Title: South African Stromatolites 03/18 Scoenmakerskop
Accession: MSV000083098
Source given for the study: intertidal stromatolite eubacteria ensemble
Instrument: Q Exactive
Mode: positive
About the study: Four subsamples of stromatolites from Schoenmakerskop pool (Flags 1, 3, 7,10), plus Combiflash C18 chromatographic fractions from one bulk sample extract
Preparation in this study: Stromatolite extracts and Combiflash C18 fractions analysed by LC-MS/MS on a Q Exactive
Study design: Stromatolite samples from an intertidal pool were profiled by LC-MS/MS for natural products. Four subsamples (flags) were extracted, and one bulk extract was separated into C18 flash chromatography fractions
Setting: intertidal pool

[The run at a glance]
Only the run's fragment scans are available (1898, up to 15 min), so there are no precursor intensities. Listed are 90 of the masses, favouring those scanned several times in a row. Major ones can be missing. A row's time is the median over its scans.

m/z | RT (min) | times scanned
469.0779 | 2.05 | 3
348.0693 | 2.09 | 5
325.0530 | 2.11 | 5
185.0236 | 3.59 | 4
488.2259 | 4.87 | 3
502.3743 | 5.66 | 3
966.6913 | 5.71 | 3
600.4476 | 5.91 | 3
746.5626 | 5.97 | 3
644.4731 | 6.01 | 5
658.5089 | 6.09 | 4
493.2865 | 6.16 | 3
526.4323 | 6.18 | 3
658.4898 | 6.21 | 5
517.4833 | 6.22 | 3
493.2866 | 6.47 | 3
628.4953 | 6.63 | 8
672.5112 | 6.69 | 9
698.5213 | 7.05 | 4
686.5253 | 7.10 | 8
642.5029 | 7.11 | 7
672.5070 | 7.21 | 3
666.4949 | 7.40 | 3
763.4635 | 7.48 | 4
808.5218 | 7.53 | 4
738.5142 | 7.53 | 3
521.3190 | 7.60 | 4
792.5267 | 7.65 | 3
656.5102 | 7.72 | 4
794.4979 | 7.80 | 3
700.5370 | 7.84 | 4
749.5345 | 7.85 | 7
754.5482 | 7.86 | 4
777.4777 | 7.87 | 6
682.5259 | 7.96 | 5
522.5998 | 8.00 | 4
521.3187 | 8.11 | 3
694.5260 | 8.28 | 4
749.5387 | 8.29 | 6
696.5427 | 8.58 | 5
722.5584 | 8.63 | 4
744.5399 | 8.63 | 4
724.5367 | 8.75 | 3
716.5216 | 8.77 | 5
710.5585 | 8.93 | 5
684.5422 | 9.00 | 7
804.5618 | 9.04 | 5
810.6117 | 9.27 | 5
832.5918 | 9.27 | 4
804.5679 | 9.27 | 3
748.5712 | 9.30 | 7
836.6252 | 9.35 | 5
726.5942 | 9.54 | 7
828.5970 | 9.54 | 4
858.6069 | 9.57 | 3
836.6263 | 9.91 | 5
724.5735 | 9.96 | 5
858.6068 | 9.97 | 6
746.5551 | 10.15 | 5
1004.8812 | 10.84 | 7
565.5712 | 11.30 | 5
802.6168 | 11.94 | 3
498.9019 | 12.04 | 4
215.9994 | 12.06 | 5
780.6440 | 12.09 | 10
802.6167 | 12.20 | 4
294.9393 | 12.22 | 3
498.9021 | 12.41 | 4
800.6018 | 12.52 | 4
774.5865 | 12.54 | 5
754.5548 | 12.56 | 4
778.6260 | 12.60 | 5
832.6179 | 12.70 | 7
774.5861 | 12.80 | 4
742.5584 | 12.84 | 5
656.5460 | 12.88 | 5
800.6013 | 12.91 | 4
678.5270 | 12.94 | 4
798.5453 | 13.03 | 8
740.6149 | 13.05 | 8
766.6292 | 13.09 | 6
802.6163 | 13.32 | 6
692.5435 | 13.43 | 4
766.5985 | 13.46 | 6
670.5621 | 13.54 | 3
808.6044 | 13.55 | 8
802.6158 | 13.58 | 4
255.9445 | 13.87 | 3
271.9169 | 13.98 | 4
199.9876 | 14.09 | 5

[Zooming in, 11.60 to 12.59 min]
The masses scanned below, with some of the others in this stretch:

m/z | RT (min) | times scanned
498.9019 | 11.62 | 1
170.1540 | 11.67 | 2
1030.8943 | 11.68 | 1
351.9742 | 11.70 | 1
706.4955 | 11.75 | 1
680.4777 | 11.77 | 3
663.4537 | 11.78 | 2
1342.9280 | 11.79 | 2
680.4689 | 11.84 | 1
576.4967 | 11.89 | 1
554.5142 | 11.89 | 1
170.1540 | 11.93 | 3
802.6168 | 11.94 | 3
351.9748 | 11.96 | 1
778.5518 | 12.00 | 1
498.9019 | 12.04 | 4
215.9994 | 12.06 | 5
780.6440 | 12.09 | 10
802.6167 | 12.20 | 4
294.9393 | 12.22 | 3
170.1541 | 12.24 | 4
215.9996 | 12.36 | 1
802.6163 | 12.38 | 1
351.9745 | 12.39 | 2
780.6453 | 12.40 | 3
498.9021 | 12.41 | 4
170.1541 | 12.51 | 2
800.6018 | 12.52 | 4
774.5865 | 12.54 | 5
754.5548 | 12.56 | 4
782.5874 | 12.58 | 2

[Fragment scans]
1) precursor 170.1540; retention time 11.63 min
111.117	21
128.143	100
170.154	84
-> Likely formula C10H19NO ([M+H]+, ion C10H20NO+). Estimated probability 0.92.
Annotated peaks:
  111.117 C8H15+
  128.143 C8H18N+
  170.154 C10H20NO+ (precursor)

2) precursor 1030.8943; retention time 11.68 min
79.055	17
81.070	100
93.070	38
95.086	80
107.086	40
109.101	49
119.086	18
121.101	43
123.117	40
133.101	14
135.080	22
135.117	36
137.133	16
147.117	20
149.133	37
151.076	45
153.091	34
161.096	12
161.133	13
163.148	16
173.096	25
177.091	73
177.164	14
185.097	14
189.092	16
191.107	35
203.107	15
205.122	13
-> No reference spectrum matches. No confident formula. Fragments with one fitting formula: 163.148 C12H19+, 161.133 C12H17+, 149.133 C11H17+, 147.117 C11H15+, 137.133 C10H17+, 135.117 C10H15+, 133.101 C10H13+, 123.117 C9H15+, 121.101 C9H13+, 119.086 C9H11+, 109.101 C8H13+, 107.086 C8H11+, 95.086 C7H11+, 93.070 C7H9+, 81.070 C6H9+, 79.055 C6H7+.

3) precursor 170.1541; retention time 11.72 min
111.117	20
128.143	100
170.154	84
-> Likely formula C10H19NO ([M+H]+, ion C10H20NO+). Estimated probability 0.92.
Annotated peaks:
  111.117 C8H15+
  128.143 C8H18N+
  170.154 C10H20NO+ (precursor)

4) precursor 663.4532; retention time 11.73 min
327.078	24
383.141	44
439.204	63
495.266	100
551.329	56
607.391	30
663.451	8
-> [M+H]+, C42H63O4P, CC(C)(C)c1ccc(OP(=O)(Oc2ccc(C(C)(C)C)cc2C(C)(C)C)Oc2ccc(C(C)(C)C)cc2C(C)(C)C)c(C(C)(C)C)c1, Tris(2,4-di-tert-butylphenyl)phosphate [level 2]. Compound class: Organic phosphoric acids and derivatives.
Annotated peaks:
  383.141 C22H24O4P+
  439.204 C26H32O4P+
  495.266 C30H40O4P+
  551.329 C34H48O4P+
  607.391 C38H56O4P+
  663.451 C42H64O4P+ (precursor)

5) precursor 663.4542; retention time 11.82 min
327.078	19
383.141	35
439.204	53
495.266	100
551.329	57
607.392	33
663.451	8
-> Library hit: Tris(2,4-di-tert-butylphenyl)phosphate; C42H63O4P; [M+H]+; CC(C)(C)c1ccc(OP(=O)(Oc2ccc(C(C)(C)C)cc2C(C)(C)C)Oc2ccc(C(C)(C)C)cc2C(C)(C)C)c(C(C)(C)C)c1. Class: Organic acids and derivatives > Organic phosphoric acids and derivatives.
Annotated peaks:
  383.141 C22H24O4P+
  439.204 C26H32O4P+
  495.266 C30H40O4P+
  551.329 C34H48O4P+
  607.392 C38H56O4P+
  663.451 C42H64O4P+ (precursor)

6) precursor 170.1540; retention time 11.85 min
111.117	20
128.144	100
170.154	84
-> Likely formula C10H19NO ([M+H]+, ion C10H20NO+). Estimated probability 0.92.
Annotated peaks:
  111.117 C8H15+
  128.144 C8H18N+
  170.154 C10H20NO+ (precursor)

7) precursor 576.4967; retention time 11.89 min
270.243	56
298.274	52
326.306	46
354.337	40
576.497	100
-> Likely formula C34H67NO4 ([M+Na]+, ion C34H67NNaO4+). Estimated probability 0.91. Likely class: Fatty Acyls. This ion alone may not settle the call.
Annotated peaks:
  270.243 C16H32NO2+
  298.274 C18H36NO2+
  326.306 C20H40NO2+
  354.337 C22H44NO2+
  576.497 C34H67NNaO4+ (precursor)

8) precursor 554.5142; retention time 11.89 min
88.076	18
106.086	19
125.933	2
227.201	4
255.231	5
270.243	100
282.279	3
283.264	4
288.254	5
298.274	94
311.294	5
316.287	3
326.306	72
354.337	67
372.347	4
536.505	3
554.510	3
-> Appears at about the same time as scan 7, and the two masses fit one molecule, C34H67NO4, as [M+Na]+ there and [M+H]+ here. The ion is then C34H68NO4+.
Annotated peaks:
  88.076 C4H10NO+
  106.086 C4H12NO2+
  255.231 C16H31O2+
  270.243 C16H32NO2+
  288.254 C16H34NO3+
  298.274 C18H36NO2+
  311.294 C20H39O2+
  326.306 C20H40NO2+
  354.337 C22H44NO2+
  372.347 C22H46NO3+
  554.510 C34H68NO4+ (precursor)
Chance of each structure for C34H67NO4 [M+H]+:
  0.12 CCCCCCCCCCCCCCCCCC(=O)OCCN(CCO)C(=O)CCCCCCCCCCC (in silico)
  0.04 2-(2-dodecanoyloxyethylamino)ethyl octadecanoate, CCCCCCCCCCCCCCCCCC(=O)OCCNCCOC(=O)CCCCCCCCCCC
  0.84 none of these

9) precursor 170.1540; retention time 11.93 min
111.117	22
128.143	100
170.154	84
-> Likely formula C10H19NO ([M+H]+, ion C10H20NO+). Estimated probability 0.92.
Annotated peaks:
  111.117 C8H15+
  128.143 C8H18N+
  170.154 C10H20NO+ (precursor)

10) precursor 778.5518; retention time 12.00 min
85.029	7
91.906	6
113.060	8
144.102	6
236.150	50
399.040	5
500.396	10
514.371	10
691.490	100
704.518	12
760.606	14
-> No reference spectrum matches. No confident formula. Fragments with one fitting formula: 113.060 C6H9O2+, 85.029 C4H5O2+.

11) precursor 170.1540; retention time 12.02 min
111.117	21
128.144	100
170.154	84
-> Likely formula C10H19NO ([M+H]+, ion C10H20NO+). Estimated probability 0.92.
Annotated peaks:
  111.117 C8H15+
  128.144 C8H18N+
  170.154 C10H20NO+ (precursor)

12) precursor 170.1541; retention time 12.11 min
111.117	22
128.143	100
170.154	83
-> Likely formula C10H19NO ([M+H]+, ion C10H20NO+). Estimated probability 0.92.
Annotated peaks:
  111.117 C8H15+
  128.143 C8H18N+
  170.154 C10H20NO+ (precursor)

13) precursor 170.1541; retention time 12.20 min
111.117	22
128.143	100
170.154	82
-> Likely formula C10H19NO ([M+H]+, ion C10H20NO+). Estimated probability 0.92.
Annotated peaks:
  111.117 C8H15+
  128.143 C8H18N+
  170.154 C10H20NO+ (precursor)

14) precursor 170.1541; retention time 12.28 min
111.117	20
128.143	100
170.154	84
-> Likely formula C10H19NO ([M+H]+, ion C10H20NO+). Estimated probability 0.86.
Annotated peaks:
  111.117 C8H15+
  128.143 C8H18N+
  170.154 C10H20NO+ (precursor)

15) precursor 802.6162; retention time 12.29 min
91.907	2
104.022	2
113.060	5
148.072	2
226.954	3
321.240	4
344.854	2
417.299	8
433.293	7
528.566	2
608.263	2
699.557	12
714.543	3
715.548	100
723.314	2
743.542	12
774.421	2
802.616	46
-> Ion formula probably C46H85NNaO8+. Estimated probability 0.57.
Annotated peaks:
  113.060 C6H9O2+
  321.240 C18H34NaO3+
  433.293 C24H42NaO5+
  715.548 C42H76NaO7+
  743.542 C43H76NaO8+
  802.616 C46H85NNaO8+ (precursor)

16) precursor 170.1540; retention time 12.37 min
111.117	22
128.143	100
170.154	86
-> Likely formula C10H19NO ([M+H]+, ion C10H20NO+). Estimated probability 0.92.
Annotated peaks:
  111.117 C8H15+
  128.143 C8H18N+
  170.154 C10H20NO+ (precursor)

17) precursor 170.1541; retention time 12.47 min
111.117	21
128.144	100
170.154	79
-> Likely formula C10H19NO ([M+H]+, ion C10H20NO+). Estimated probability 0.92.
Annotated peaks:
  111.117 C8H15+
  128.144 C8H18N+
  170.154 C10H20NO+ (precursor)

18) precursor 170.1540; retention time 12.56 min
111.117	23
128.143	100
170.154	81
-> Likely formula C10H19NO ([M+H]+, ion C10H20NO+). Estimated probability 0.90.
Annotated peaks:
  111.117 C8H15+
  128.143 C8H18N+
  170.154 C10H20NO+ (precursor)

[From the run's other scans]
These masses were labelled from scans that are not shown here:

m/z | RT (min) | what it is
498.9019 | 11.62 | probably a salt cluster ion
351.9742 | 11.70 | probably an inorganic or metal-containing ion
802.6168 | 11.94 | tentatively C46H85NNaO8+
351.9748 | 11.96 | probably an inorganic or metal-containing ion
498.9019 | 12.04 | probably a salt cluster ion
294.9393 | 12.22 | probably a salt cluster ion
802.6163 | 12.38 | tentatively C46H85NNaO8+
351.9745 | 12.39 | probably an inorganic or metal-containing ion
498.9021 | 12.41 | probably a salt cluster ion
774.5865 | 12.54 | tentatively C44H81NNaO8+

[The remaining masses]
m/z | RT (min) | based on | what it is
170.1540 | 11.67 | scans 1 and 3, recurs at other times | probably C10H19NO [M+H]+ (perhaps background, or a peak's tail)
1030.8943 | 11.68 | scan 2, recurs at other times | no label (perhaps background, or a peak's tail)
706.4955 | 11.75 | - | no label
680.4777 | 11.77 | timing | probably [M+NH4]+ of the molecule that gives 663.4537 (putatively Tris(2,4-di-tert-butylphenyl)phosphate), usually a lab contaminant
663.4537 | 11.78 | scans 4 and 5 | putatively Tris(2,4-di-tert-butylphenyl)phosphate, C42H63O4P [M+H]+, usually a lab contaminant
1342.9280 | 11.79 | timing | probably [2M+NH4]+ of the molecule that gives 663.4537 (putatively Tris(2,4-di-tert-butylphenyl)phosphate), usually a lab contaminant
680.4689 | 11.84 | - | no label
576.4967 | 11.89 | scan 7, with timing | probably [M+Na]+ of the molecule that gives 554.5142 (C34H67NO4)
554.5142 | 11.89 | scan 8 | probably C34H67NO4 [M+H]+
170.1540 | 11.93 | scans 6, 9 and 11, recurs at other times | probably C10H19NO [M+H]+ (perhaps background, or a peak's tail)
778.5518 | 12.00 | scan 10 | no label
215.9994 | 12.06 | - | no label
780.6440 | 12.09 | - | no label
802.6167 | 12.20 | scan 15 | tentatively C46H85NNaO8+
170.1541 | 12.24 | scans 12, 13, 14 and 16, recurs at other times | probably C10H19NO [M+H]+ (perhaps background, or a peak's tail)
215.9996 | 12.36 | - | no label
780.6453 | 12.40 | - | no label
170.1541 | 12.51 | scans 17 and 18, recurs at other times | probably C10H19NO [M+H]+ (perhaps background, or a peak's tail)
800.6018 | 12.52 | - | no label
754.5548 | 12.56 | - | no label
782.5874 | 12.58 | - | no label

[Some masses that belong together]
- At 11.78 min, 3 masses probably come from one molecule, putatively Tris(2,4-di-tert-butylphenyl)phosphate (C42H63O4P), usually a lab contaminant: 663.4537 [M+H]+, 680.4777 [M+NH4]+ and 1342.9280 [2M+NH4]+.
- At 11.89 min, 2 masses probably come from one molecule, C34H67NO4: 554.5142 [M+H]+ and 576.4967 [M+Na]+.